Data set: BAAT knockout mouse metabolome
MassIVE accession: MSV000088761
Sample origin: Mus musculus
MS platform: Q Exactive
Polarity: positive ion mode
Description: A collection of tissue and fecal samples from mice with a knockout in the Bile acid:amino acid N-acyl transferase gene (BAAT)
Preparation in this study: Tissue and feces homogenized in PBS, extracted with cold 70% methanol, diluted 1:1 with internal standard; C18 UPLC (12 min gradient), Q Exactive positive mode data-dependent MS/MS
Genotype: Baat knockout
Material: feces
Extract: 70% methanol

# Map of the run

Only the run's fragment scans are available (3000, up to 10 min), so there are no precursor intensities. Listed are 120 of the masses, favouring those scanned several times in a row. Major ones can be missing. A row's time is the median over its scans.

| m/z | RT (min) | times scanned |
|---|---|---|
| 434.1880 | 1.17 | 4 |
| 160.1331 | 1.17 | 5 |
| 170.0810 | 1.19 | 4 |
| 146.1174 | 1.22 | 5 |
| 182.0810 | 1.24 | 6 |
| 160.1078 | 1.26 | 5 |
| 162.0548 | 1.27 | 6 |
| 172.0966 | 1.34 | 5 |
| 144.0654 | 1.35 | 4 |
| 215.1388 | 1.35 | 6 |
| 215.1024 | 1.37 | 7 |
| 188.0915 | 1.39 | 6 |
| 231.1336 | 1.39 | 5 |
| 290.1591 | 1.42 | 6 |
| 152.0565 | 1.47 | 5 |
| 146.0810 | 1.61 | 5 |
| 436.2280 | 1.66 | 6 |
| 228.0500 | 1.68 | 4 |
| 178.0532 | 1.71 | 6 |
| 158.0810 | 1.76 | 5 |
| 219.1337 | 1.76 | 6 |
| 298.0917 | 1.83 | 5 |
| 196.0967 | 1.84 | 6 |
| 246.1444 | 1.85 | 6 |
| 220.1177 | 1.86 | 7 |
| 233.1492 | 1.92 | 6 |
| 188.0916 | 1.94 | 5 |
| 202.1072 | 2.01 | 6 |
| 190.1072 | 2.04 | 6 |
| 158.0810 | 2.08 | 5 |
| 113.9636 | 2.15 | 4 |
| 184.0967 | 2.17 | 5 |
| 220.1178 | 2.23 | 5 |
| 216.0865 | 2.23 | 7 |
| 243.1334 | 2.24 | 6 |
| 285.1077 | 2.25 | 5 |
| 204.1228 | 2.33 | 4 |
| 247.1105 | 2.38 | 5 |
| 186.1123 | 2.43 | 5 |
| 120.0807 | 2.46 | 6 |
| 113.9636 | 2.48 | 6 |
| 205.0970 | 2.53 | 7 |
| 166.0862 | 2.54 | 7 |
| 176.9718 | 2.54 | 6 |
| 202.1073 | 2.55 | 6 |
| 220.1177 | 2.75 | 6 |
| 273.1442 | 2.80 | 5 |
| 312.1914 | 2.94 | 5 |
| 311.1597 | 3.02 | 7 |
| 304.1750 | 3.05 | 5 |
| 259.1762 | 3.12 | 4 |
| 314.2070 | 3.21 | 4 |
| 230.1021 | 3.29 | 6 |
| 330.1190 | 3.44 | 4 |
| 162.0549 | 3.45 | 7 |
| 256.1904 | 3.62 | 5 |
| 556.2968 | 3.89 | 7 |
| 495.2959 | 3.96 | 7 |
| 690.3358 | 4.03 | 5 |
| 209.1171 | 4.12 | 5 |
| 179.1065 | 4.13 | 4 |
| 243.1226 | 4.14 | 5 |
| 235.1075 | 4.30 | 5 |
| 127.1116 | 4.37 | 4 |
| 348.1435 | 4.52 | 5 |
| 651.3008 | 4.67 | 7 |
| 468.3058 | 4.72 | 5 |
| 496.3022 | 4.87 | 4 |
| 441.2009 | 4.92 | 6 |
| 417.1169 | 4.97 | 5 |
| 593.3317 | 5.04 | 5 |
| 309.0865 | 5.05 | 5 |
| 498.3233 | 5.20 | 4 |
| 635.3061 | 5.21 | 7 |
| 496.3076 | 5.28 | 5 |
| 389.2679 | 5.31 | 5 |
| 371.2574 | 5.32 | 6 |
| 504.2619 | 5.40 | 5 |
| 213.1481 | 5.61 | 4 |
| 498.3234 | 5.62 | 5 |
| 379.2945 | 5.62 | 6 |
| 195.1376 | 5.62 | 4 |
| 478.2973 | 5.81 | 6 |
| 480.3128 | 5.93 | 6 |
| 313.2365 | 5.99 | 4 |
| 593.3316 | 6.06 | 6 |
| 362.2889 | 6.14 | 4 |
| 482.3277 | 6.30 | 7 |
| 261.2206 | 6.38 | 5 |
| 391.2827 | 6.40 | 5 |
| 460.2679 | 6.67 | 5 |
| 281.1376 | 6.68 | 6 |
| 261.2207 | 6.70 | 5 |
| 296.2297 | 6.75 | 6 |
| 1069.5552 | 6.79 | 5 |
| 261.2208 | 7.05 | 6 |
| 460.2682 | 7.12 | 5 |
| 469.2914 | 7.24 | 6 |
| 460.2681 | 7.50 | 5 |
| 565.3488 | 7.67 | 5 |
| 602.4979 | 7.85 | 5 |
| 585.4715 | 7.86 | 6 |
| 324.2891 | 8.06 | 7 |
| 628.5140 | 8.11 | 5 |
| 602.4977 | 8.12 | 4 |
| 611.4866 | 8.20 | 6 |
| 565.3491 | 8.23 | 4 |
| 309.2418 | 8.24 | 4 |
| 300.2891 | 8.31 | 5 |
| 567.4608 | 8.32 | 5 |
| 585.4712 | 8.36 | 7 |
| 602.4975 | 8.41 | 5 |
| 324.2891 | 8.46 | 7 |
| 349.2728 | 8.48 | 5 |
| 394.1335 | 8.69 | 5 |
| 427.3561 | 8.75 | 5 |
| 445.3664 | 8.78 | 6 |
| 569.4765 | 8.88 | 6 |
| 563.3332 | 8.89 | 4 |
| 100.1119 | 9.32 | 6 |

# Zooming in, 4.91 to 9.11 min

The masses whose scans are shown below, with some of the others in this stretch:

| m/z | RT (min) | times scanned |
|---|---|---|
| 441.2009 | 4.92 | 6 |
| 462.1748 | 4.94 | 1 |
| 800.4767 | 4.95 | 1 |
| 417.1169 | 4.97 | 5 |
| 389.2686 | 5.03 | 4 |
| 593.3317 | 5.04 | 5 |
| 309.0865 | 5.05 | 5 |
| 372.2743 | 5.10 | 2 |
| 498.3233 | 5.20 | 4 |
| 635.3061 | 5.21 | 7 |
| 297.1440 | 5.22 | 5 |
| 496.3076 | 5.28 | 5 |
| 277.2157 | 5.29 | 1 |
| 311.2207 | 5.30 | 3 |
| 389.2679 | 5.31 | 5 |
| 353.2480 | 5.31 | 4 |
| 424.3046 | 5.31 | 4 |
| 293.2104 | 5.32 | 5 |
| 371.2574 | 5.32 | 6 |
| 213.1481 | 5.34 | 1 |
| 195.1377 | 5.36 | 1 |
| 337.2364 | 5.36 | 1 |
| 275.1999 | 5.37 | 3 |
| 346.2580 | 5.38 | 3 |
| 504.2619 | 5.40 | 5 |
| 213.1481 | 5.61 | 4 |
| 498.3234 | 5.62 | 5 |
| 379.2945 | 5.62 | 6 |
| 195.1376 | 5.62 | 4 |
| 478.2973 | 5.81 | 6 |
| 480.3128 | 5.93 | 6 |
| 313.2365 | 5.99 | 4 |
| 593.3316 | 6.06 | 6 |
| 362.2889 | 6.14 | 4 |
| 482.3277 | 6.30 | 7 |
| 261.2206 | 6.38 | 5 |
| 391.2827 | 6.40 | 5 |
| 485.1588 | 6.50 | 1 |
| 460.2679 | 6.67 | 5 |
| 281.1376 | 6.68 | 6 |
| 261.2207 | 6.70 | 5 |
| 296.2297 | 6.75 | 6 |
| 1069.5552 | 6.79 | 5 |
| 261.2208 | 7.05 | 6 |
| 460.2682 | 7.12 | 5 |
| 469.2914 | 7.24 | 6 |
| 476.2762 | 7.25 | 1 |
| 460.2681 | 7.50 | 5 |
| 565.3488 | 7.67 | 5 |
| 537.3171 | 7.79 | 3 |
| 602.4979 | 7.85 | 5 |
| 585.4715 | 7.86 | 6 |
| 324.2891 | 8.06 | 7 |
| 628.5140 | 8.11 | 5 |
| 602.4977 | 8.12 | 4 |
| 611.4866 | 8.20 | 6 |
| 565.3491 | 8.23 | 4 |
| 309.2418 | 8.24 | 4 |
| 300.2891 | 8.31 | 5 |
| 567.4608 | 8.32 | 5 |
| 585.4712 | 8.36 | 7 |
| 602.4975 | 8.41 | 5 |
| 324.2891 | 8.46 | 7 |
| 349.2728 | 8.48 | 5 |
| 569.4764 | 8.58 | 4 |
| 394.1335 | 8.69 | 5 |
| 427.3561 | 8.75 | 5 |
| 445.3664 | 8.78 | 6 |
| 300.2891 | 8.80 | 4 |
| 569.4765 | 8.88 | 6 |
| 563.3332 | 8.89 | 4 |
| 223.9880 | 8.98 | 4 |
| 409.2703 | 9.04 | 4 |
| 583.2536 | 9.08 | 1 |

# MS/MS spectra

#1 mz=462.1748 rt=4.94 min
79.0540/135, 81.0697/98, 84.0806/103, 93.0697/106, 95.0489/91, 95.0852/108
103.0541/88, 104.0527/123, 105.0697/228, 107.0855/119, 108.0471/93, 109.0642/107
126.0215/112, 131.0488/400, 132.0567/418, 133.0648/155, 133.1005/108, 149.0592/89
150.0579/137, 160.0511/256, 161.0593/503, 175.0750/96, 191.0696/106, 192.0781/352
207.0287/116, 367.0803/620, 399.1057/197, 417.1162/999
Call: Likely formula C23H24O9 ([M+NH4]+, ion C23H28NO9+). Estimated probability 0.91.
Peak formulas, by exact mass:
  m/z 79.0540 C6H7+
  m/z 81.0697 C6H9+
  m/z 93.0697 C7H9+
  m/z 95.0489 C6H7O+
  m/z 95.0852 C7H11+
  m/z 103.0541 C8H7+
  m/z 105.0697 C8H9+
  m/z 107.0855 C8H11+
  m/z 109.0642 C7H9O+
  m/z 131.0488 C9H7O+
  m/z 132.0567 C9H8O+•
  m/z 133.0648 C9H9O+
  m/z 133.1005 C10H13+
  m/z 149.0592 C9H9O2+
  m/z 160.0511 C10H8O2+•
  m/z 161.0593 C10H9O2+
  m/z 175.0750 C11H11O2+
  m/z 191.0696 C11H11O3+
  m/z 192.0781 C11H12O3+•
  m/z 207.0287 C10H7O5+
  m/z 367.0803 C20H15O7+
  m/z 399.1057 C21H19O8+
  m/z 417.1162 C21H21O9+ (loss of C2H7N)

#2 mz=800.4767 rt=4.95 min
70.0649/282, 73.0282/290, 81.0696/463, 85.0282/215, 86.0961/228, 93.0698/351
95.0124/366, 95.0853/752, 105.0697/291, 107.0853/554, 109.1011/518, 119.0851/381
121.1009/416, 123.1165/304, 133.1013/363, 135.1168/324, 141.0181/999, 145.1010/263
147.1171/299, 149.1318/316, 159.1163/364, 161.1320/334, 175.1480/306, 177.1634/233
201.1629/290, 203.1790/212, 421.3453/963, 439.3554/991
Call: Composition C41H70NO14+; not identified further. Estimated probability 1.00.
Peak formulas, by exact mass:
  m/z 73.0282 C3H5O2+
  m/z 81.0696 C6H9+
  m/z 85.0282 C4H5O2+
  m/z 93.0698 C7H9+
  m/z 95.0124 C5H3O2+
  m/z 95.0853 C7H11+
  m/z 105.0697 C8H9+
  m/z 107.0853 C8H11+
  m/z 109.1011 C8H13+
  m/z 119.0851 C9H11+
  m/z 121.1009 C9H13+
  m/z 123.1165 C9H15+
  m/z 133.1013 C10H13+
  m/z 135.1168 C10H15+
  m/z 141.0181 C6H5O4+
  m/z 145.1010 C11H13+
  m/z 147.1171 C11H15+
  m/z 149.1318 C11H17+
  m/z 159.1163 C12H15+
  m/z 161.1320 C12H17+
  m/z 175.1480 C13H19+
  m/z 177.1634 C13H21+
  m/z 201.1629 C15H21+
  m/z 203.1790 C15H23+
  m/z 421.3453 C30H45O+
  m/z 439.3554 C30H47O2+

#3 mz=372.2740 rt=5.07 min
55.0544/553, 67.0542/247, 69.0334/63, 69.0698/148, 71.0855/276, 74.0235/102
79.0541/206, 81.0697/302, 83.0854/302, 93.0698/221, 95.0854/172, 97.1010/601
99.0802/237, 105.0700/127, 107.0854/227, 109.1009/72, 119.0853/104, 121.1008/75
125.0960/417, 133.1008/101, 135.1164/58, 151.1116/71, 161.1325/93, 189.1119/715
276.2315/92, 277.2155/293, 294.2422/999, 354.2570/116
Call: Likely formula C20H37NO5 ([M+H]+, ion C20H38NO5+). Estimated probability 0.79.
Peak formulas, by exact mass:
  m/z 55.0544 C4H7+
  m/z 67.0542 C5H7+
  m/z 69.0334 C4H5O+
  m/z 69.0698 C5H9+
  m/z 71.0855 C5H11+
  m/z 74.0235 C2H4NO2+
  m/z 79.0541 C6H7+
  m/z 81.0697 C6H9+
  m/z 83.0854 C6H11+
  m/z 93.0698 C7H9+
  m/z 95.0854 C7H11+
  m/z 97.1010 C7H13+
  m/z 99.0802 C6H11O+
  m/z 105.0700 C8H9+
  m/z 107.0854 C8H11+
  m/z 109.1009 C8H13+
  m/z 119.0853 C9H11+
  m/z 121.1008 C9H13+
  m/z 125.0960 C8H13O+
  m/z 133.1008 C10H13+
  m/z 135.1164 C10H15+
  m/z 151.1116 C10H15O+
  m/z 161.1325 C12H17+
  m/z 189.1119 C9H17O4+
  m/z 276.2315 C18H30NO+
  m/z 277.2155 C18H29O2+
  m/z 294.2422 C18H32NO2+ (loss of C2H6O3)

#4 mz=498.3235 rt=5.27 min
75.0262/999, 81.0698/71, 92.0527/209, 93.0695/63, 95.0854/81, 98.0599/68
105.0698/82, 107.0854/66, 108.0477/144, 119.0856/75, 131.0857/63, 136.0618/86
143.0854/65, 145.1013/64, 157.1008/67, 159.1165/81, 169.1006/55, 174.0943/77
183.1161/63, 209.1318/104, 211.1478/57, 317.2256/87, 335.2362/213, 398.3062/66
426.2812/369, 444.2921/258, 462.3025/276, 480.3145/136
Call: Likely formula C27H47NO5S ([M+H]+, ion C27H48NO5S+). Estimated probability 0.99. Likely class: Steroids and steroid derivatives.
Candidates for C27H47NO5S [M+H]+, with the chance of each:
  CSCCNC(=O)CCC(C)C1CCC2C3C(O)C(O)C4CC(O)CCC4(C)C3CC(O)C12C (in silico): 12%
  CSCCNC(=O)CCC(C)C1CCC2C3C(O)CC4(O)CC(O)CCC4(C)C3CC(O)C12C (in silico): 4%
  something else: 84%
Peak formulas, by exact mass:
  m/z 75.0262 C3H7S+
  m/z 81.0698 C6H9+
  m/z 92.0527 C3H10NS+
  m/z 93.0695 C7H9+
  m/z 95.0854 C7H11+
  m/z 98.0599 C5H8NO+
  m/z 105.0698 C8H9+
  m/z 107.0854 C8H11+
  m/z 108.0477 C3H10NOS+
  m/z 119.0856 C9H11+
  m/z 131.0857 C10H11+
  m/z 143.0854 C11H11+
  m/z 145.1013 C11H13+
  m/z 157.1008 C12H13+
  m/z 159.1165 C12H15+
  m/z 169.1006 C13H13+
  m/z 174.0943 C8H16NOS+
  m/z 183.1161 C14H15+
  m/z 209.1318 C16H17+
  m/z 211.1478 C16H19+
  m/z 317.2256 C24H29+
  m/z 335.2362 C24H31O+
  m/z 426.2812 C27H40NOS+
  m/z 444.2921 C27H42NO2S+ (loss of 3 H2O)
  m/z 462.3025 C27H44NO3S+ (loss of 2 H2O)
  m/z 480.3145 C27H46NO4S+ (loss of H2O)

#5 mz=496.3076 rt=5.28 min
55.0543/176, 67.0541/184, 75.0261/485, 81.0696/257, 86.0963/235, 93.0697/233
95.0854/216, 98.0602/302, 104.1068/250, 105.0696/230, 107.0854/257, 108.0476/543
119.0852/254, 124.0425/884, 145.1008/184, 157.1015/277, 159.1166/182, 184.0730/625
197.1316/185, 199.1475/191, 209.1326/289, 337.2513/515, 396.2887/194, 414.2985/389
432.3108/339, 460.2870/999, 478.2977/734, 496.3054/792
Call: Precursor ion composition C27H46NO5S+; no structure assigned.
Peak formulas, by exact mass:
  m/z 55.0543 C4H7+
  m/z 67.0541 C5H7+
  m/z 75.0261 C3H7S+
  m/z 81.0696 C6H9+
  m/z 86.0963 C5H12N+
  m/z 93.0697 C7H9+
  m/z 95.0854 C7H11+
  m/z 98.0602 C5H8NO+
  m/z 104.1068 C5H14NO+
  m/z 105.0696 C8H9+
  m/z 107.0854 C8H11+
  m/z 108.0476 C3H10NOS+
  m/z 119.0852 C9H11+
  m/z 124.0425 C3H10NO2S+
  m/z 145.1008 C11H13+
  m/z 157.1015 C12H13+
  m/z 159.1166 C12H15+
  m/z 197.1316 C15H17+
  m/z 199.1475 C15H19+
  m/z 209.1326 C16H17+
  m/z 337.2513 C24H33O+
  m/z 396.2887 C26H38NO2+
  m/z 414.2985 C26H40NO3+
  m/z 432.3108 C26H42NO4+ (loss of CH4OS)
  m/z 460.2870 C27H42NO3S+ (loss of 2 H2O)
  m/z 478.2977 C27H44NO4S+ (loss of H2O)
  m/z 496.3054 C27H46NO5S+ (precursor)

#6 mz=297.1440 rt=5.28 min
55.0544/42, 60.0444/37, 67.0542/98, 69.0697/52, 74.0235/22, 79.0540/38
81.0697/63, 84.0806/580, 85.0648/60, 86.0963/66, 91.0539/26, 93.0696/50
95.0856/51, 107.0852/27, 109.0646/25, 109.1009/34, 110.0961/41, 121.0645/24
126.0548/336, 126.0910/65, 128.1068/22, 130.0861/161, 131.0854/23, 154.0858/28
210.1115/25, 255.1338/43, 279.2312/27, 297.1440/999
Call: Likely formula C14H20N2O5 ([M+H]+, ion C14H21N2O5+). Estimated probability 0.93. Likely class: Carboxylic acids and derivatives.
Candidates for C14H20N2O5 [M+H]+, with the chance of each:
  CC(=O)NC(CCCCn1cc(O)c(=O)cc1C)C(=O)O (in silico): 10%
  CC(=O)NC(CCCCn1ccc(=O)c(O)c1C)C(=O)O (in silico): 7%
  something else: 83%
Peak formulas, by exact mass:
  m/z 55.0544 C4H7+
  m/z 60.0444 C2H6NO+
  m/z 67.0542 C5H7+
  m/z 69.0697 C5H9+
  m/z 79.0540 C6H7+
  m/z 81.0697 C6H9+
  m/z 84.0806 C5H10N+
  m/z 85.0648 C5H9O+
  m/z 86.0963 C5H12N+
  m/z 91.0539 C7H7+
  m/z 93.0696 C7H9+
  m/z 95.0856 C7H11+
  m/z 107.0852 C8H11+
  m/z 109.0646 C7H9O+
  m/z 109.1009 C8H13+
  m/z 110.0961 C7H12N+
  m/z 121.0645 C8H9O+
  m/z 126.0548 C6H8NO2+
  m/z 126.0910 C7H12NO+
  m/z 130.0861 C6H12NO2+
  m/z 154.0858 C8H12NO2+
  m/z 210.1115 C11H16NO3+ (loss of C3H5NO2)
  m/z 255.1338 C12H19N2O4+ (loss of C2H2O)
  m/z 297.1440 C14H21N2O5+ (precursor)

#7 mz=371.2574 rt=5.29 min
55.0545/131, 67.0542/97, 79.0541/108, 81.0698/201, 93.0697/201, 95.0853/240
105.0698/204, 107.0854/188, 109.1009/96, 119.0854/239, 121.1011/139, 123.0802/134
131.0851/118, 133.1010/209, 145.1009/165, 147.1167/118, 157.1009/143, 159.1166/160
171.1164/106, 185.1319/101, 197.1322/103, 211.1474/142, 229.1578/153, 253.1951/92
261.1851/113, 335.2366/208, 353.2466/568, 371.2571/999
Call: Composition C24H35O3+; not identified further. Estimated probability 1.00. Likely class: Steroids and steroid derivatives. Possibly formed in the source.
Peak formulas, by exact mass:
  m/z 55.0545 C4H7+
  m/z 67.0542 C5H7+
  m/z 79.0541 C6H7+
  m/z 81.0698 C6H9+
  m/z 93.0697 C7H9+
  m/z 95.0853 C7H11+
  m/z 105.0698 C8H9+
  m/z 107.0854 C8H11+
  m/z 109.1009 C8H13+
  m/z 119.0854 C9H11+
  m/z 121.1011 C9H13+
  m/z 123.0802 C8H11O+
  m/z 131.0851 C10H11+
  m/z 133.1010 C10H13+
  m/z 145.1009 C11H13+
  m/z 147.1167 C11H15+
  m/z 157.1009 C12H13+
  m/z 159.1166 C12H15+
  m/z 171.1164 C13H15+
  m/z 185.1319 C14H17+
  m/z 197.1322 C15H17+
  m/z 211.1474 C16H19+
  m/z 229.1578 C16H21O+
  m/z 253.1951 C19H25+
  m/z 261.1851 C17H25O2+
  m/z 335.2366 C24H31O+ (loss of 2 H2O)
  m/z 353.2466 C24H33O2+ (loss of H2O)
  m/z 371.2571 C24H35O3+ (precursor)

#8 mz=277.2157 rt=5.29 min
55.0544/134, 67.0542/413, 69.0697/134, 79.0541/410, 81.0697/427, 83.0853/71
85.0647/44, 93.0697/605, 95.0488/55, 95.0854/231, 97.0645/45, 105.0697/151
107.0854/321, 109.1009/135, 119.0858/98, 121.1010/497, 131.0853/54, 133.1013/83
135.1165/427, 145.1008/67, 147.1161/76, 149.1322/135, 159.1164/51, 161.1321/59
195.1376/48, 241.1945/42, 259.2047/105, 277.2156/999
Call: Composition C18H29O2+; not identified further. Estimated probability 1.00.
Peak formulas, by exact mass:
  m/z 55.0544 C4H7+
  m/z 67.0542 C5H7+
  m/z 69.0697 C5H9+
  m/z 79.0541 C6H7+
  m/z 81.0697 C6H9+
  m/z 83.0853 C6H11+
  m/z 85.0647 C5H9O+
  m/z 93.0697 C7H9+
  m/z 95.0488 C6H7O+
  m/z 95.0854 C7H11+
  m/z 97.0645 C6H9O+
  m/z 105.0697 C8H9+
  m/z 107.0854 C8H11+
  m/z 109.1009 C8H13+
  m/z 119.0858 C9H11+
  m/z 121.1010 C9H13+
  m/z 131.0853 C10H11+
  m/z 133.1013 C10H13+
  m/z 135.1165 C10H15+
  m/z 145.1008 C11H13+
  m/z 147.1161 C11H15+
  m/z 149.1322 C11H17+
  m/z 159.1164 C12H15+
  m/z 161.1321 C12H17+
  m/z 195.1376 C12H19O2+ (loss of C6H10)
  m/z 241.1945 C18H25+ (loss of 2 H2O)
  m/z 259.2047 C18H27O+ (loss of H2O)
  m/z 277.2156 C18H29O2+ (precursor)

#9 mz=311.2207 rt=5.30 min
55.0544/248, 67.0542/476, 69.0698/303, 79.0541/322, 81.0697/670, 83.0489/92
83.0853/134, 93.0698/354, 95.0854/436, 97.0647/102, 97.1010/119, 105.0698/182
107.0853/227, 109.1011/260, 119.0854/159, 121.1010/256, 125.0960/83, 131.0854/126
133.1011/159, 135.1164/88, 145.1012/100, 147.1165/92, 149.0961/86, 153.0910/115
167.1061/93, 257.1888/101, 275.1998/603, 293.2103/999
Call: Composition C18H31O4+; not identified further. Estimated probability 1.00. Likely class: Fatty Acyls.
Peak formulas, by exact mass:
  m/z 55.0544 C4H7+
  m/z 67.0542 C5H7+
  m/z 69.0698 C5H9+
  m/z 79.0541 C6H7+
  m/z 81.0697 C6H9+
  m/z 83.0489 C5H7O+
  m/z 83.0853 C6H11+
  m/z 93.0698 C7H9+
  m/z 95.0854 C7H11+
  m/z 97.0647 C6H9O+
  m/z 97.1010 C7H13+
  m/z 105.0698 C8H9+
  m/z 107.0853 C8H11+
  m/z 109.1011 C8H13+
  m/z 119.0854 C9H11+
  m/z 121.1010 C9H13+
  m/z 125.0960 C8H13O+
  m/z 131.0854 C10H11+
  m/z 133.1011 C10H13+
  m/z 135.1164 C10H15+
  m/z 145.1012 C11H13+
  m/z 147.1165 C11H15+
  m/z 149.0961 C10H13O+
  m/z 153.0910 C9H13O2+
  m/z 167.1061 C10H15O2+
  m/z 257.1888 C18H25O+ (loss of 3 H2O)
  m/z 275.1998 C18H27O2+ (loss of 2 H2O)
  m/z 293.2103 C18H29O3+ (loss of H2O)

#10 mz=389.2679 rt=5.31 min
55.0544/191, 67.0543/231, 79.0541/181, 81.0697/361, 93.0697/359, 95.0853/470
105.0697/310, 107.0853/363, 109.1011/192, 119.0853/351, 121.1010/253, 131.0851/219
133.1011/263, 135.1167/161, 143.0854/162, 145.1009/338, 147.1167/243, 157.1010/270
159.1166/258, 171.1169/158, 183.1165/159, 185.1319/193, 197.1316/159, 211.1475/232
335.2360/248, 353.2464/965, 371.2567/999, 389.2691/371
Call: Composition C24H37O4+; not identified further. Estimated probability 1.00. Likely class: Steroids and steroid derivatives. Possibly formed in the source.
Peak formulas, by exact mass:
  m/z 55.0544 C4H7+
  m/z 67.0543 C5H7+
  m/z 79.0541 C6H7+
  m/z 81.0697 C6H9+
  m/z 93.0697 C7H9+
  m/z 95.0853 C7H11+
  m/z 105.0697 C8H9+
  m/z 107.0853 C8H11+
  m/z 109.1011 C8H13+
  m/z 119.0853 C9H11+
  m/z 121.1010 C9H13+
  m/z 131.0851 C10H11+
  m/z 133.1011 C10H13+
  m/z 135.1167 C10H15+
  m/z 143.0854 C11H11+
  m/z 145.1009 C11H13+
  m/z 147.1167 C11H15+
  m/z 157.1010 C12H13+
  m/z 159.1166 C12H15+
  m/z 171.1169 C13H15+
  m/z 183.1165 C14H15+
  m/z 185.1319 C14H17+
  m/z 197.1316 C15H17+
  m/z 211.1475 C16H19+
  m/z 335.2360 C24H31O+ (loss of 3 H2O)
  m/z 353.2464 C24H33O2+ (loss of 2 H2O)
  m/z 371.2567 C24H35O3+ (loss of H2O)
  m/z 389.2691 C24H37O4+ (precursor)

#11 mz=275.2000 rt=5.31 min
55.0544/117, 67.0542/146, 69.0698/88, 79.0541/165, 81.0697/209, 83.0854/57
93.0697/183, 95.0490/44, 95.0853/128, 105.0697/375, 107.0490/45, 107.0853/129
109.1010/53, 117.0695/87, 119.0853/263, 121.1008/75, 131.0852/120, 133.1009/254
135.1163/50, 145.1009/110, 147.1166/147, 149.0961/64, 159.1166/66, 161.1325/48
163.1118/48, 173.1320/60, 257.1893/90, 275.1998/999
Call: Composition C18H27O2+; not identified further. Possibly formed in the source. Estimated probability 1.00.
Peak formulas, by exact mass:
  m/z 55.0544 C4H7+
  m/z 67.0542 C5H7+
  m/z 69.0698 C5H9+
  m/z 79.0541 C6H7+
  m/z 81.0697 C6H9+
  m/z 83.0854 C6H11+
  m/z 93.0697 C7H9+
  m/z 95.0490 C6H7O+
  m/z 95.0853 C7H11+
  m/z 105.0697 C8H9+
  m/z 107.0490 C7H7O+
  m/z 107.0853 C8H11+
  m/z 109.1010 C8H13+
  m/z 117.0695 C9H9+
  m/z 119.0853 C9H11+
  m/z 121.1008 C9H13+
  m/z 131.0852 C10H11+
  m/z 133.1009 C10H13+
  m/z 135.1163 C10H15+
  m/z 145.1009 C11H13+
  m/z 147.1166 C11H15+
  m/z 149.0961 C10H13O+
  m/z 159.1166 C12H15+
  m/z 161.1325 C12H17+
  m/z 163.1118 C11H15O+
  m/z 173.1320 C13H17+
  m/z 257.1893 C18H25O+ (loss of H2O)
  m/z 275.1998 C18H27O2+ (precursor)

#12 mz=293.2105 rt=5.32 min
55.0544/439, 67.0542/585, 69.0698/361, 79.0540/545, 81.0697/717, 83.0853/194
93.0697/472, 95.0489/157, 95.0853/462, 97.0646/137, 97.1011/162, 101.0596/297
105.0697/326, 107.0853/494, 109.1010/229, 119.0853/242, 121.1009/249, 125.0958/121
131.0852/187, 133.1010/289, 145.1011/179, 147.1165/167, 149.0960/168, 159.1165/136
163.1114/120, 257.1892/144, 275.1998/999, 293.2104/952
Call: Composition C18H29O3+; not identified further. Estimated probability 1.00. Likely class: Fatty Acyls.
Peak formulas, by exact mass:
  m/z 55.0544 C4H7+
  m/z 67.0542 C5H7+
  m/z 69.0698 C5H9+
  m/z 79.0540 C6H7+
  m/z 81.0697 C6H9+
  m/z 83.0853 C6H11+
  m/z 93.0697 C7H9+
  m/z 95.0489 C6H7O+
  m/z 95.0853 C7H11+
  m/z 97.0646 C6H9O+
  m/z 97.1011 C7H13+
  m/z 101.0596 C5H9O2+
  m/z 105.0697 C8H9+
  m/z 107.0853 C8H11+
  m/z 109.1010 C8H13+
  m/z 119.0853 C9H11+
  m/z 121.1009 C9H13+
  m/z 125.0958 C8H13O+
  m/z 131.0852 C10H11+
  m/z 133.1010 C10H13+
  m/z 145.1011 C11H13+
  m/z 147.1165 C11H15+
  m/z 149.0960 C10H13O+
  m/z 159.1165 C12H15+
  m/z 163.1114 C11H15O+
  m/z 257.1892 C18H25O+ (loss of 2 H2O)
  m/z 275.1998 C18H27O2+ (loss of H2O)
  m/z 293.2104 C18H29O3+ (precursor)

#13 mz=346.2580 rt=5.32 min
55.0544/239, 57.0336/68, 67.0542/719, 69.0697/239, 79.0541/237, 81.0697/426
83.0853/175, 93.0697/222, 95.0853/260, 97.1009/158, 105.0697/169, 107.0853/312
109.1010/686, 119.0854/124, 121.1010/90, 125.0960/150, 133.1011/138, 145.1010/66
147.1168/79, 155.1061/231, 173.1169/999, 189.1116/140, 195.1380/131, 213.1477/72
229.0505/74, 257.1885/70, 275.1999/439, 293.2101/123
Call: Likely formula C18H32O5 ([M+NH4]+, ion C18H36NO5+). Estimated probability 0.98. Likely class: Fatty Acyls.
Peak formulas, by exact mass:
  m/z 55.0544 C4H7+
  m/z 57.0336 C3H5O+
  m/z 67.0542 C5H7+
  m/z 69.0697 C5H9+
  m/z 79.0541 C6H7+
  m/z 81.0697 C6H9+
  m/z 83.0853 C6H11+
  m/z 93.0697 C7H9+
  m/z 95.0853 C7H11+
  m/z 97.1009 C7H13+
  m/z 105.0697 C8H9+
  m/z 107.0853 C8H11+
  m/z 109.1010 C8H13+
  m/z 119.0854 C9H11+
  m/z 121.1010 C9H13+
  m/z 125.0960 C8H13O+
  m/z 133.1011 C10H13+
  m/z 145.1010 C11H13+
  m/z 147.1168 C11H15+
  m/z 155.1061 C9H15O2+
  m/z 173.1169 C9H17O3+
  m/z 189.1116 C9H17O4+
  m/z 213.1477 C12H21O3+
  m/z 257.1885 C18H25O+
  m/z 275.1999 C18H27O2+
  m/z 293.2101 C18H29O3+ (loss of 2 H2O + NH3)

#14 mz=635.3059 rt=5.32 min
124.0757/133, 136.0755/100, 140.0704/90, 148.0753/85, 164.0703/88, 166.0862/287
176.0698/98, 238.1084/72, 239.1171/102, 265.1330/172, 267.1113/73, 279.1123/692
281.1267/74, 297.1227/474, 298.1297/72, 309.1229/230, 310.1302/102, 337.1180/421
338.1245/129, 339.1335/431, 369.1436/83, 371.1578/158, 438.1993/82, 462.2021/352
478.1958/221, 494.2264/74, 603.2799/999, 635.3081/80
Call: Likely formula C34H42N4O8 ([M+H]+, ion C34H43N4O8+). Estimated probability 0.94. Likely class: Tetrapyrroles and derivatives.
Candidates for C34H42N4O8 [M+H]+, with the chance of each:
  CCC1=C(C)C(=O)NC1Cc1[nH]c2c(c1C)C(=O)C(C(=O)OC)C2c1[nH]c(CC2NC(=O)C(CCO)=C2C)c(C)c1CCC(=O)O (in silico): 7%
  C=CC1=C(C)C(Cc2[nH]c(C3c4[nH]c(CC5NC(=O)C(C)C5CCO)c(C)c4C(=O)C3C(=O)OC)c(CCC(=O)O)c2C)NC1=O (in silico): 3%
  something else: 90%
Peak formulas, by exact mass:
  m/z 124.0757 C7H10NO+
  m/z 136.0755 C8H10NO+
  m/z 140.0704 C7H10NO2+
  m/z 148.0753 C9H10NO+
  m/z 164.0703 C9H10NO2+
  m/z 166.0862 C9H12NO2+
  m/z 176.0698 C10H10NO2+
  m/z 239.1171 C15H15N2O+
  m/z 265.1330 C17H17N2O+
  m/z 267.1113 C16H15N2O2+
  m/z 279.1123 C17H15N2O2+
  m/z 281.1267 C17H17N2O2+
  m/z 297.1227 C17H17N2O3+
  m/z 309.1229 C18H17N2O3+
  m/z 310.1302 C18H18N2O3+•
  m/z 337.1180 C19H17N2O4+
  m/z 338.1245 C16H20NO7+
  m/z 339.1335 C19H19N2O4+
  m/z 369.1436 C20H21N2O5+
  m/z 371.1578 C20H23N2O5+
  m/z 462.2021 C26H28N3O5+
  m/z 478.1958 C26H28N3O6+
  m/z 494.2264 C27H32N3O6+
  m/z 603.2799 C33H39N4O7+ (loss of CH4O)
  m/z 635.3081 C34H43N4O8+ (precursor)

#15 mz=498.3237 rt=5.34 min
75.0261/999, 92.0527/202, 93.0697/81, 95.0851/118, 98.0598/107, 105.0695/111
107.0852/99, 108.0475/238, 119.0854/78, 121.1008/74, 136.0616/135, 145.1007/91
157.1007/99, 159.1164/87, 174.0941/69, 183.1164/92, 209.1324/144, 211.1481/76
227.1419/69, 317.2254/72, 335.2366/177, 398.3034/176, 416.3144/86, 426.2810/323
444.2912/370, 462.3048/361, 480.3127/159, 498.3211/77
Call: Likely formula C27H47NO5S ([M+H]+, ion C27H48NO5S+). Estimated probability 0.98. Likely class: Steroids and steroid derivatives.
Candidates for C27H47NO5S [M+H]+, with the chance of each:
  CSCCNC(=O)CCC(C)C1CCC2C3C(O)C(O)C4CC(O)CCC4(C)C3CC(O)C12C (in silico): 12%
  CSCCNC(=O)CCC(C)C1CCC2C3C(O)CC4(O)CC(O)CCC4(C)C3CC(O)C12C (in silico): 4%
  something else: 84%
Peak formulas, by exact mass:
  m/z 75.0261 C3H7S+
  m/z 92.0527 C3H10NS+
  m/z 93.0697 C7H9+
  m/z 95.0851 C7H11+
  m/z 98.0598 C5H8NO+
  m/z 105.0695 C8H9+
  m/z 107.0852 C8H11+
  m/z 108.0475 C3H10NOS+
  m/z 119.0854 C9H11+
  m/z 121.1008 C9H13+
  m/z 145.1007 C11H13+
  m/z 157.1007 C12H13+
  m/z 159.1164 C12H15+
  m/z 174.0941 C8H16NOS+
  m/z 183.1164 C14H15+
  m/z 209.1324 C16H17+
  m/z 211.1481 C16H19+
  m/z 227.1419 C16H19O+
  m/z 317.2254 C24H29+
  m/z 335.2366 C24H31O+
  m/z 398.3034 C26H40NO2+
  m/z 416.3144 C26H42NO3+
  m/z 426.2810 C27H40NOS+
  m/z 444.2912 C27H42NO2S+ (loss of 3 H2O)
  m/z 462.3048 C27H44NO3S+ (loss of 2 H2O)
  m/z 480.3127 C27H46NO4S+ (loss of H2O)
  m/z 498.3211 C27H48NO5S+ (precursor)

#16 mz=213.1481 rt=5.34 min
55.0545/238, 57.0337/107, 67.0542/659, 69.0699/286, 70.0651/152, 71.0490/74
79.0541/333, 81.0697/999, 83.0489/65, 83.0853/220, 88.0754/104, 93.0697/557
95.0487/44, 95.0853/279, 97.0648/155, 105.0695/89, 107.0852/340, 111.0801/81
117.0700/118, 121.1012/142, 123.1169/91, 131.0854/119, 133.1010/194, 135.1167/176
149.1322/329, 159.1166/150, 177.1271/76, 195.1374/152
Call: Dodecanedioic acid, C12H22O4, [M+H-H2O]+, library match (level 2). SMILES C(CCCCCC(=O)O)CCCCC(=O)O Shorthand FA 12:1;O2. Branching and double-bond position are not determined by this spectrum.
Peak formulas, by exact mass:
  m/z 55.0545 C4H7+
  m/z 57.0337 C3H5O+
  m/z 67.0542 C5H7+
  m/z 69.0699 C5H9+
  m/z 71.0490 C4H7O+
  m/z 79.0541 C6H7+
  m/z 81.0697 C6H9+
  m/z 83.0489 C5H7O+
  m/z 83.0853 C6H11+
  m/z 93.0697 C7H9+
  m/z 95.0853 C7H11+
  m/z 97.0648 C6H9O+
  m/z 105.0695 C8H9+
  m/z 107.0852 C8H11+
  m/z 111.0801 C7H11O+
  m/z 117.0700 C9H9+
  m/z 121.1012 C9H13+ (loss of C3H8O3)
  m/z 123.1169 C9H15+ (loss of C3H6O3)
  m/z 131.0854 C10H11+
  m/z 133.1010 C10H13+
  m/z 135.1167 C10H15+ (loss of C2H6O3)
  m/z 149.1322 C11H17+ (loss of CH2O2 + H2O)
  m/z 159.1166 C12H15+ (loss of 3 H2O)

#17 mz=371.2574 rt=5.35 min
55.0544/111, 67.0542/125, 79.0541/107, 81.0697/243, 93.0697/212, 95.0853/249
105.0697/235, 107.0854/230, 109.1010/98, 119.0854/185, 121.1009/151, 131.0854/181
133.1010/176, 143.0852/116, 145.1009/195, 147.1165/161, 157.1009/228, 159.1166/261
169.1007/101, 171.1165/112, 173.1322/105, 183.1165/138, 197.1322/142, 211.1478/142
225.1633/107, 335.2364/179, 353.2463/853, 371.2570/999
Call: Level 3: related to the [M+H-2H2O]+ ion of Muricholic acid, CC(CCC(=O)O)C1CCC2C3C(O)C(O)C4CC(O)CCC4(C)C3CCC12C, with -H2 (-2.0157 Da). Ion formula C24H35O3+. The scaffold is a hypothesis.
Peak formulas, by exact mass:
  m/z 55.0544 C4H7+
  m/z 67.0542 C5H7+
  m/z 79.0541 C6H7+
  m/z 81.0697 C6H9+
  m/z 93.0697 C7H9+
  m/z 95.0853 C7H11+
  m/z 105.0697 C8H9+
  m/z 107.0854 C8H11+
  m/z 109.1010 C8H13+
  m/z 119.0854 C9H11+
  m/z 121.1009 C9H13+
  m/z 131.0854 C10H11+
  m/z 133.1010 C10H13+
  m/z 143.0852 C11H11+
  m/z 145.1009 C11H13+
  m/z 147.1165 C11H15+
  m/z 157.1009 C12H13+
  m/z 159.1166 C12H15+
  m/z 171.1165 C13H15+
  m/z 173.1322 C13H17+
  m/z 183.1165 C14H15+
  m/z 197.1322 C15H17+
  m/z 211.1478 C16H19+
  m/z 225.1633 C17H21+
  m/z 335.2364 C24H31O+ (loss of 2 H2O)
  m/z 353.2463 C24H33O2+ (loss of H2O)
  m/z 371.2570 C24H35O3+ (precursor)

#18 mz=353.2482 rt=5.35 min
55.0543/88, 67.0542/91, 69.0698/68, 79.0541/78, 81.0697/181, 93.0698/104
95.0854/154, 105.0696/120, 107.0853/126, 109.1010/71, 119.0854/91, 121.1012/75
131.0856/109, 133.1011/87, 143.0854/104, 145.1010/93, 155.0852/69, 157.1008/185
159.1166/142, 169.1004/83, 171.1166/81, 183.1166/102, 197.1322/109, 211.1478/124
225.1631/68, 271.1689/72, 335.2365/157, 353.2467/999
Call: Best ion formula, uncertain: C24H33O2+. Estimated probability 0.81. Likely class: Steroids and steroid derivatives. Possibly formed in the source.
Peak formulas, by exact mass:
  m/z 55.0543 C4H7+
  m/z 67.0542 C5H7+
  m/z 69.0698 C5H9+
  m/z 79.0541 C6H7+
  m/z 81.0697 C6H9+
  m/z 93.0698 C7H9+
  m/z 95.0854 C7H11+
  m/z 105.0696 C8H9+
  m/z 107.0853 C8H11+
  m/z 109.1010 C8H13+
  m/z 119.0854 C9H11+
  m/z 121.1012 C9H13+
  m/z 131.0856 C10H11+
  m/z 133.1011 C10H13+
  m/z 143.0854 C11H11+
  m/z 145.1010 C11H13+
  m/z 155.0852 C12H11+
  m/z 157.1008 C12H13+
  m/z 159.1166 C12H15+
  m/z 169.1004 C13H13+
  m/z 171.1166 C13H15+
  m/z 183.1166 C14H15+
  m/z 197.1322 C15H17+
  m/z 211.1478 C16H19+
  m/z 225.1631 C17H21+
  m/z 271.1689 C18H23O2+ (loss of C6H10)
  m/z 335.2365 C24H31O+ (loss of H2O)
  m/z 353.2467 C24H33O2+ (precursor)

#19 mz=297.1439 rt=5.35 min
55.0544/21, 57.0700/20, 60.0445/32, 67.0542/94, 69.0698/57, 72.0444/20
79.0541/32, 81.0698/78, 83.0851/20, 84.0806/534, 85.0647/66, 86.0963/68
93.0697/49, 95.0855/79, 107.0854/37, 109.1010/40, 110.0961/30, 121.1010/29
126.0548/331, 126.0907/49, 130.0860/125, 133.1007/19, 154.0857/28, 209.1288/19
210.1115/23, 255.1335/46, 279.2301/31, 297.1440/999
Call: Likely formula C14H20N2O5 ([M+H]+, ion C14H21N2O5+). Estimated probability 0.92. Likely class: Carboxylic acids and derivatives.
Candidates for C14H20N2O5 [M+H]+, with the chance of each:
  CC(=O)NC(CCCCn1cc(O)c(=O)cc1C)C(=O)O (in silico): 10%
  CC(=O)NC(CCCCn1ccc(=O)c(O)c1C)C(=O)O (in silico): 7%
  something else: 83%
Peak formulas, by exact mass:
  m/z 60.0445 C2H6NO+
  m/z 67.0542 C5H7+
  m/z 69.0698 C5H9+
  m/z 79.0541 C6H7+
  m/z 81.0698 C6H9+
  m/z 84.0806 C5H10N+
  m/z 85.0647 C5H9O+
  m/z 86.0963 C5H12N+
  m/z 93.0697 C7H9+
  m/z 95.0855 C7H11+
  m/z 107.0854 C8H11+
  m/z 109.1010 C8H13+
  m/z 110.0961 C7H12N+
  m/z 121.1010 C9H13+
  m/z 126.0548 C6H8NO2+
  m/z 126.0907 C7H12NO+
  m/z 130.0860 C6H12NO2+
  m/z 154.0857 C8H12NO2+
  m/z 210.1115 C11H16NO3+ (loss of C3H5NO2)
  m/z 255.1335 C12H19N2O4+ (loss of C2H2O)
  m/z 297.1440 C14H21N2O5+ (precursor)

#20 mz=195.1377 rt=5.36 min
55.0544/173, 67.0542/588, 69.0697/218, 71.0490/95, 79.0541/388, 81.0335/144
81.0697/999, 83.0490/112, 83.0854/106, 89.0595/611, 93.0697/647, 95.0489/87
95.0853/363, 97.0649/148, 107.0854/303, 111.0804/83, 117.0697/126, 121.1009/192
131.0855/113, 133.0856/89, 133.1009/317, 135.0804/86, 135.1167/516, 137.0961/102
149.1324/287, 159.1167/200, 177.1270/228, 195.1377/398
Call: Appears at about the same time as scan 16, and the two masses fit one molecule, C12H22O4, as [M+H-H2O]+ there and [M+H-2H2O]+ here. That would make the ion C12H19O2+.
Peak formulas, by exact mass:
  m/z 55.0544 C4H7+
  m/z 67.0542 C5H7+
  m/z 69.0697 C5H9+
  m/z 71.0490 C4H7O+
  m/z 79.0541 C6H7+
  m/z 81.0335 C5H5O+
  m/z 81.0697 C6H9+
  m/z 83.0490 C5H7O+
  m/z 83.0854 C6H11+
  m/z 93.0697 C7H9+
  m/z 95.0489 C6H7O+
  m/z 95.0853 C7H11+
  m/z 97.0649 C6H9O+ (loss of C6H10O)
  m/z 107.0854 C8H11+ (loss of C4H8O2)
  m/z 111.0804 C7H11O+ (loss of C5H8O)
  m/z 117.0697 C9H9+
  m/z 121.1009 C9H13+ (loss of C3H6O2)
  m/z 131.0855 C10H11+
  m/z 133.1009 C10H13+ (loss of C2H6O2)
  m/z 135.0804 C9H11O+ (loss of C3H8O)
  m/z 135.1167 C10H15+ (loss of C2H4O2)
  m/z 137.0961 C9H13O+ (loss of C3H6O)
  m/z 149.1324 C11H17+ (loss of CH2O2)
  m/z 159.1167 C12H15+ (loss of 2 H2O)
  m/z 177.1270 C12H17O+ (loss of H2O)
  m/z 195.1377 C12H19O2+ (precursor)

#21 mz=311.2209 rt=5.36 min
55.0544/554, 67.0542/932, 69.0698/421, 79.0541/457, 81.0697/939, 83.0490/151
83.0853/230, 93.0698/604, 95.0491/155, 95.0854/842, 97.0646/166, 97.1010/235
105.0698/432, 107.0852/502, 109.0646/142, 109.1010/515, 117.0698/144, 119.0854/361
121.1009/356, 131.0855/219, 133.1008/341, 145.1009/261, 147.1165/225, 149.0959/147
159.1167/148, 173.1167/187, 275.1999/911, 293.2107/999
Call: Level 4: C18H31O4+.
Peak formulas, by exact mass:
  m/z 55.0544 C4H7+
  m/z 67.0542 C5H7+
  m/z 69.0698 C5H9+
  m/z 79.0541 C6H7+
  m/z 81.0697 C6H9+
  m/z 83.0490 C5H7O+
  m/z 83.0853 C6H11+
  m/z 93.0698 C7H9+
  m/z 95.0491 C6H7O+
  m/z 95.0854 C7H11+
  m/z 97.0646 C6H9O+
  m/z 97.1010 C7H13+
  m/z 105.0698 C8H9+
  m/z 107.0852 C8H11+
  m/z 109.0646 C7H9O+
  m/z 109.1010 C8H13+
  m/z 117.0698 C9H9+
  m/z 119.0854 C9H11+
  m/z 121.1009 C9H13+
  m/z 131.0855 C10H11+
  m/z 133.1008 C10H13+
  m/z 145.1009 C11H13+
  m/z 147.1165 C11H15+
  m/z 149.0959 C10H13O+
  m/z 159.1167 C12H15+
  m/z 173.1167 C9H17O3+
  m/z 275.1999 C18H27O2+ (loss of 2 H2O)
  m/z 293.2107 C18H29O3+ (loss of H2O)

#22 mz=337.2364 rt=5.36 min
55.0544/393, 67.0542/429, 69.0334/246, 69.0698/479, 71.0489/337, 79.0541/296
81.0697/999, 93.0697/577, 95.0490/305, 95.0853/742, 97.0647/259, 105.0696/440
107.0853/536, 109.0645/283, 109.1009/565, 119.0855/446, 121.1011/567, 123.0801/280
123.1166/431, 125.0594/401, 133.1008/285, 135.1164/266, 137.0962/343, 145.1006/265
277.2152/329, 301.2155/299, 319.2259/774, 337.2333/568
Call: C20H34O5, [M+H-H2O]+: alprostadil or an isomer (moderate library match). C(CCCCCC1C(=O)CC(O)C1C=CC(O)CCCCC)C(=O)O. Belongs to Lipids and lipid-like molecules / Fatty Acyls.
Peak formulas, by exact mass:
  m/z 55.0544 C4H7+
  m/z 67.0542 C5H7+
  m/z 69.0698 C5H9+
  m/z 79.0541 C6H7+
  m/z 81.0697 C6H9+
  m/z 93.0697 C7H9+
  m/z 95.0490 C6H7O+
  m/z 95.0853 C7H11+
  m/z 105.0696 C8H9+
  m/z 107.0853 C8H11+
  m/z 109.0645 C7H9O+
  m/z 109.1009 C8H13+
  m/z 119.0855 C9H11+
  m/z 121.1011 C9H13+
  m/z 133.1008 C10H13+
  m/z 135.1164 C10H15+
  m/z 145.1006 C11H13+
  m/z 301.2155 C20H29O2+ (loss of 2 H2O)
  m/z 319.2259 C20H31O3+ (loss of H2O)
  m/z 337.2333 C20H33O4+ (precursor)

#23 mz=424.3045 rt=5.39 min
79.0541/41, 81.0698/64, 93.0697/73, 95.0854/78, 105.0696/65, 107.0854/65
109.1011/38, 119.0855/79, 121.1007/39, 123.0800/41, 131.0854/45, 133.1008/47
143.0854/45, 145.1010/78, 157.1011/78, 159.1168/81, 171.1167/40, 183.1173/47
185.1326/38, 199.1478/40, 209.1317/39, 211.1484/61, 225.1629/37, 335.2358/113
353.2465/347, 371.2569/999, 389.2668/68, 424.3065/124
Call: Putatively 3-Dehydrocholic acid (C24H38O5, [M+NH4]+): C1CC2(C)C(CC1=O)CC(O)C1C2CC(O)C2(C)C(C(C)CCC(=O)O)CCC12. Compound class: Lipids and lipid-like molecules / Steroids and steroid derivatives.
Peak formulas, by exact mass:
  m/z 79.0541 C6H7+
  m/z 81.0698 C6H9+
  m/z 93.0697 C7H9+
  m/z 95.0854 C7H11+
  m/z 105.0696 C8H9+
  m/z 107.0854 C8H11+
  m/z 119.0855 C9H11+
  m/z 121.1007 C9H13+
  m/z 123.0800 C8H11O+
  m/z 131.0854 C10H11+
  m/z 133.1008 C10H13+
  m/z 143.0854 C11H11+
  m/z 145.1010 C11H13+
  m/z 157.1011 C12H13+
  m/z 159.1168 C12H15+
  m/z 171.1167 C13H15+
  m/z 183.1173 C14H15+
  m/z 185.1326 C14H17+
  m/z 199.1478 C15H19+
  m/z 209.1317 C16H17+
  m/z 211.1484 C16H19+
  m/z 225.1629 C17H21+
  m/z 335.2358 C24H31O+
  m/z 353.2465 C24H33O2+
  m/z 371.2569 C24H35O3+ (loss of 2 H2O + NH3)
  m/z 424.3065 C24H42NO5+ (precursor)

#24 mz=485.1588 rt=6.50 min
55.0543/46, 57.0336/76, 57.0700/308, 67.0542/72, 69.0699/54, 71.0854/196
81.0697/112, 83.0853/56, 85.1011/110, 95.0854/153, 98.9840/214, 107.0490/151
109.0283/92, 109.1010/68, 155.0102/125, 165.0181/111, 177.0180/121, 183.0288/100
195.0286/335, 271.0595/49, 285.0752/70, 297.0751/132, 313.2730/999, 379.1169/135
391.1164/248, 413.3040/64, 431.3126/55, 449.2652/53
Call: Likely formula C29H24O7 ([M+H]+, ion C29H25O7+). Estimated probability 0.95.
Peak formulas, by exact mass:
  m/z 55.0543 C4H7+
  m/z 57.0336 C3H5O+
  m/z 57.0700 C4H9+
  m/z 67.0542 C5H7+
  m/z 69.0699 C5H9+
  m/z 71.0854 C5H11+
  m/z 81.0697 C6H9+
  m/z 83.0853 C6H11+
  m/z 85.1011 C6H13+
  m/z 95.0854 C7H11+
  m/z 107.0490 C7H7O+
  m/z 109.0283 C6H5O2+
  m/z 109.1010 C8H13+
  m/z 165.0181 C8H5O4+
  m/z 177.0180 C9H5O4+
  m/z 183.0288 C8H7O5+
  m/z 195.0286 C9H7O5+
  m/z 271.0595 C15H11O5+
  m/z 285.0752 C16H13O5+
  m/z 297.0751 C17H13O5+
  m/z 379.1169 C22H19O6+
  m/z 391.1164 C23H19O6+ (loss of C6H6O)

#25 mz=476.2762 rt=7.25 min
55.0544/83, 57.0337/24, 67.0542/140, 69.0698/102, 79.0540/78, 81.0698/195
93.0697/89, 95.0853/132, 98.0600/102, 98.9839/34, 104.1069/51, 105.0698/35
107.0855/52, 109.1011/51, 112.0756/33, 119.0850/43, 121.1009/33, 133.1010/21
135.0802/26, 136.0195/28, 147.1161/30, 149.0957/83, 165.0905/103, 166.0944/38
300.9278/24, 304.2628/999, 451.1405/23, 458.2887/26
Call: [M+H]+ of C23H42NO7P; a weak lead is GP-NAE 18:3, CCC=CCC=CCC=CCCCCCCCC(=O)NCCOP(=O)(O)OCC(O)CO or something close to it. Estimated probability 0.69. Likely class: Glycerophospholipids.
Peak formulas, by exact mass:
  m/z 55.0544 C4H7+
  m/z 67.0542 C5H7+
  m/z 69.0698 C5H9+
  m/z 79.0540 C6H7+
  m/z 81.0698 C6H9+
  m/z 93.0697 C7H9+
  m/z 95.0853 C7H11+
  m/z 98.0600 C5H8NO+
  m/z 104.1069 C5H14NO+
  m/z 107.0855 C8H11+
  m/z 109.1011 C8H13+
  m/z 119.0850 C9H11+
  m/z 149.0957 C10H13O+
  m/z 165.0905 C10H13O2+
  m/z 304.2628 C20H34NO+

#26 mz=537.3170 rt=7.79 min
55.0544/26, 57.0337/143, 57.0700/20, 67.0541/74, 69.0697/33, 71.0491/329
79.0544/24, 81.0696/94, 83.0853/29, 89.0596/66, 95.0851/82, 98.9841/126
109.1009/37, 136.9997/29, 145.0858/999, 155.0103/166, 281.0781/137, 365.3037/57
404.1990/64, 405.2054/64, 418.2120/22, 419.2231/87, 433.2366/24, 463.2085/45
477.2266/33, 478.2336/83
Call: Best ion formula, uncertain: C26H50O9P+.
Peak formulas, by exact mass:
  m/z 57.0337 C3H5O+
  m/z 67.0541 C5H7+
  m/z 71.0491 C4H7O+
  m/z 81.0696 C6H9+
  m/z 89.0596 C4H9O2+
  m/z 95.0851 C7H11+
  m/z 98.9841 H4O4P+
  m/z 145.0858 C7H13O3+
  m/z 155.0103 C3H8O5P+
  m/z 281.0781 C10H18O7P+
  m/z 365.3037 C23H41O3+

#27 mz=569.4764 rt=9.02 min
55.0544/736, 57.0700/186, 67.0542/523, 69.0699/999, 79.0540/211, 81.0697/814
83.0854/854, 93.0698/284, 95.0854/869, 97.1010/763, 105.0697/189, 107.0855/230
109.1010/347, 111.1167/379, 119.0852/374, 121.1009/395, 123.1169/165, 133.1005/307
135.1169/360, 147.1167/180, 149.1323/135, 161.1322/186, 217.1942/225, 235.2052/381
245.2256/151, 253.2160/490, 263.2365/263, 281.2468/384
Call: Likely formula C34H64O6 ([M+H]+, ion C34H65O6+). Estimated probability 0.85.
Peak formulas, by exact mass:
  m/z 55.0544 C4H7+
  m/z 57.0700 C4H9+
  m/z 67.0542 C5H7+
  m/z 69.0699 C5H9+
  m/z 79.0540 C6H7+
  m/z 81.0697 C6H9+
  m/z 83.0854 C6H11+
  m/z 93.0698 C7H9+
  m/z 95.0854 C7H11+
  m/z 97.1010 C7H13+
  m/z 105.0697 C8H9+
  m/z 107.0855 C8H11+
  m/z 109.1010 C8H13+
  m/z 111.1167 C8H15+
  m/z 119.0852 C9H11+
  m/z 121.1009 C9H13+
  m/z 123.1169 C9H15+
  m/z 133.1005 C10H13+
  m/z 135.1169 C10H15+
  m/z 147.1167 C11H15+
  m/z 149.1323 C11H17+
  m/z 161.1322 C12H17+
  m/z 217.1942 C16H25+
  m/z 235.2052 C16H27O+
  m/z 245.2256 C18H29+
  m/z 253.2160 C16H29O2+
  m/z 263.2365 C18H31O+
  m/z 281.2468 C18H33O2+

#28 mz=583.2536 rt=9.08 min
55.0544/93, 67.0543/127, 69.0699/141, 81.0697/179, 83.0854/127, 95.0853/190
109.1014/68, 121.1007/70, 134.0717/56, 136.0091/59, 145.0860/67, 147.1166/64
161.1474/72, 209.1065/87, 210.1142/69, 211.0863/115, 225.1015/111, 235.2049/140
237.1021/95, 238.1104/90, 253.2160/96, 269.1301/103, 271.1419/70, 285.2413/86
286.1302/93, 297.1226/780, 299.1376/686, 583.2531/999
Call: Best ion formula, uncertain: C33H35N4O6+. Estimated probability 0.86.
Peak formulas, by exact mass:
  m/z 55.0544 C4H7+
  m/z 67.0543 C5H7+
  m/z 69.0699 C5H9+
  m/z 81.0697 C6H9+
  m/z 83.0854 C6H11+
  m/z 95.0853 C7H11+
  m/z 109.1014 C8H13+
  m/z 121.1007 C9H13+
  m/z 134.0717 C7H8N3+
  m/z 145.0860 C7H13O3+
  m/z 147.1166 C11H15+
  m/z 209.1065 C14H13N2+
  m/z 211.0863 C13H11N2O+
  m/z 225.1015 C14H13N2O+
  m/z 237.1021 C15H13N2O+
  m/z 238.1104 C15H14N2O+•
  m/z 286.1302 C16H18N2O3+•
  m/z 297.1226 C17H17N2O3+
  m/z 299.1376 C17H19N2O3+
  m/z 583.2531 C33H35N4O6+ (precursor)

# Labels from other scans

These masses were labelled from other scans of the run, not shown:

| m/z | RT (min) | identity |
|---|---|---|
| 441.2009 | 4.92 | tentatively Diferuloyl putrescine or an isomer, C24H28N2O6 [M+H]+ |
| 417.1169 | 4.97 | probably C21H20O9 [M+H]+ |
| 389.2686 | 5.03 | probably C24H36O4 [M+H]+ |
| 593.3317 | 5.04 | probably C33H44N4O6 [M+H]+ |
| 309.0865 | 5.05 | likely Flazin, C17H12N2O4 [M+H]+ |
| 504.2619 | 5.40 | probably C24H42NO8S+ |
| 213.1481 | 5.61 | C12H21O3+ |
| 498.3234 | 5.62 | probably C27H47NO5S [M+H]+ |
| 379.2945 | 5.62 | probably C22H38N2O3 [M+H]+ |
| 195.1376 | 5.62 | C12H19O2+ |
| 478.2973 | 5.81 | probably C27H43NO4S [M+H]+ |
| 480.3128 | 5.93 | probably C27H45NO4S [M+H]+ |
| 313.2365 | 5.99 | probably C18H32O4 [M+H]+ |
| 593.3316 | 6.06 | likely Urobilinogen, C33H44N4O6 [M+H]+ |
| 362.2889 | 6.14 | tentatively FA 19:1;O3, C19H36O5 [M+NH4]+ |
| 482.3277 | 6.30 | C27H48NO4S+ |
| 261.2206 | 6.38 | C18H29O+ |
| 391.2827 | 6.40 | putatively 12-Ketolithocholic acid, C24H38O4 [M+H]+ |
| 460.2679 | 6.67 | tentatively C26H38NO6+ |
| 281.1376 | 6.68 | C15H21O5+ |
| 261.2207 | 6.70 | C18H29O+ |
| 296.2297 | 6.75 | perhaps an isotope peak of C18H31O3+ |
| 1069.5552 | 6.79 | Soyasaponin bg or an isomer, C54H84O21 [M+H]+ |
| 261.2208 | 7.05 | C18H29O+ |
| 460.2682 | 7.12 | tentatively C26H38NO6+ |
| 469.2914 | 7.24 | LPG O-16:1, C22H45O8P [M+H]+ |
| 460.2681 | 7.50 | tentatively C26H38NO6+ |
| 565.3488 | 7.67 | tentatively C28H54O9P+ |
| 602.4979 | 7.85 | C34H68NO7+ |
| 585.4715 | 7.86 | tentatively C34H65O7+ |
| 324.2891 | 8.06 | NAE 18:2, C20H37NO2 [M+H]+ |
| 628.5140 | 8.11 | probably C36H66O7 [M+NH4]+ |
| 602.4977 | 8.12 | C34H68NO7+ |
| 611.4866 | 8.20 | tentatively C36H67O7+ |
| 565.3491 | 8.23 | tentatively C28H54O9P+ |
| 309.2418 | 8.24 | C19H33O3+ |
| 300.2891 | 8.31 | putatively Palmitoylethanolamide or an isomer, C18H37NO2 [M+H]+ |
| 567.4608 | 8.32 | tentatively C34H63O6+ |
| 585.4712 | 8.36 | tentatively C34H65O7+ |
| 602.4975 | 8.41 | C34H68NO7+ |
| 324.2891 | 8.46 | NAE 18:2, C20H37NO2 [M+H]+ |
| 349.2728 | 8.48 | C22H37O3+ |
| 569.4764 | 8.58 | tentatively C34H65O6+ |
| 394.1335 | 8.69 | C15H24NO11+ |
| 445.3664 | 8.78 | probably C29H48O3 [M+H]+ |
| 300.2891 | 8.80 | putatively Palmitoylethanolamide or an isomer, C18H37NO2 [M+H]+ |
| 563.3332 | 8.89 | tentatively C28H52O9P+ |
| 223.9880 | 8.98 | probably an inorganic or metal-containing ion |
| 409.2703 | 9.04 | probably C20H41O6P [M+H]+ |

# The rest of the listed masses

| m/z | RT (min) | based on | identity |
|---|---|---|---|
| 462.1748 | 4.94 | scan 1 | probably C23H24O9 [M+NH4]+ |
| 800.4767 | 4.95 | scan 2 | C41H70NO14+ |
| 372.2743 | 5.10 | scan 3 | probably C20H37NO5 [M+H]+ |
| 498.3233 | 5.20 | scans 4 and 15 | probably C27H47NO5S [M+H]+ |
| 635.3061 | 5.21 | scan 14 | probably C34H42N4O8 [M+H]+ |
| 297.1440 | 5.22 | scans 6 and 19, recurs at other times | probably C14H20N2O5 [M+H]+ (perhaps background, or a peak's tail) |
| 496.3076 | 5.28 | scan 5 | C27H46NO5S+ |
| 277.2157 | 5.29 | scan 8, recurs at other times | C18H29O2+ (perhaps background, or a peak's tail) |
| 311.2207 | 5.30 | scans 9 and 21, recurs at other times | C18H31O4+ (perhaps background, or a peak's tail) |
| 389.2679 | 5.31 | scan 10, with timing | probably [M+H-H2O]+ of the molecule that gives 424.3046 (putatively 3-Dehydrocholic acid) |
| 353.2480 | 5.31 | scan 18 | tentatively C24H33O2+ |
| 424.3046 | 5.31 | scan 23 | putatively 3-Dehydrocholic acid, C24H38O5 [M+NH4]+ |
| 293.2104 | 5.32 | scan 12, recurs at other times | C18H29O3+ (perhaps background, or a peak's tail) |
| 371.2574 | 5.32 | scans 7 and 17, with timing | probably [M+H-2H2O]+ of the molecule that gives 424.3046 (putatively 3-Dehydrocholic acid) |
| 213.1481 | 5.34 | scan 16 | putatively Dodecanedioic acid or an isomer, C12H22O4 [M+H-H2O]+ |
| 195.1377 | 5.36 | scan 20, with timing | probably [M+H-2H2O]+ of the molecule that gives 213.1481 (putatively Dodecanedioic acid or an isomer) |
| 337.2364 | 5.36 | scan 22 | tentatively alprostadil or an isomer, C20H34O5 [M+H-H2O]+ |
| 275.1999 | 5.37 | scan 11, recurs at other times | C18H27O2+ (perhaps background, or a peak's tail) |
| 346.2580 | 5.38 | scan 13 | probably C18H32O5 [M+NH4]+ |
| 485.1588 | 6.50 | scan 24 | probably C29H24O7 [M+H]+ |
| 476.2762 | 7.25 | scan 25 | tentatively GP-NAE 18:3 or an isomer, C23H42NO7P [M+H]+ |
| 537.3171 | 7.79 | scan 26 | tentatively C26H50O9P+ |
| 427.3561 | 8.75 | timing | probably [M+H-H2O]+ of the molecule that gives 445.3664 (C29H48O3) |
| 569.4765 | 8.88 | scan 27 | probably C34H64O6 [M+H]+ |
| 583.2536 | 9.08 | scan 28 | tentatively C33H35N4O6+ |

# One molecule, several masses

- At 5.31 min, 3 masses probably come from one molecule, putatively 3-Dehydrocholic acid (C24H38O5): 424.3046 [M+NH4]+, 389.2679 [M+H-H2O]+ and 371.2574 [M+H-2H2O]+.
- At 5.34 min, 2 masses probably come from one molecule, putatively Dodecanedioic acid or an isomer (C12H22O4): 213.1481 [M+H-H2O]+ and 195.1377 [M+H-2H2O]+.
- At 8.78 min, 2 masses probably come from one molecule, C29H48O3: 445.3664 [M+H]+ and 427.3561 [M+H-H2O]+.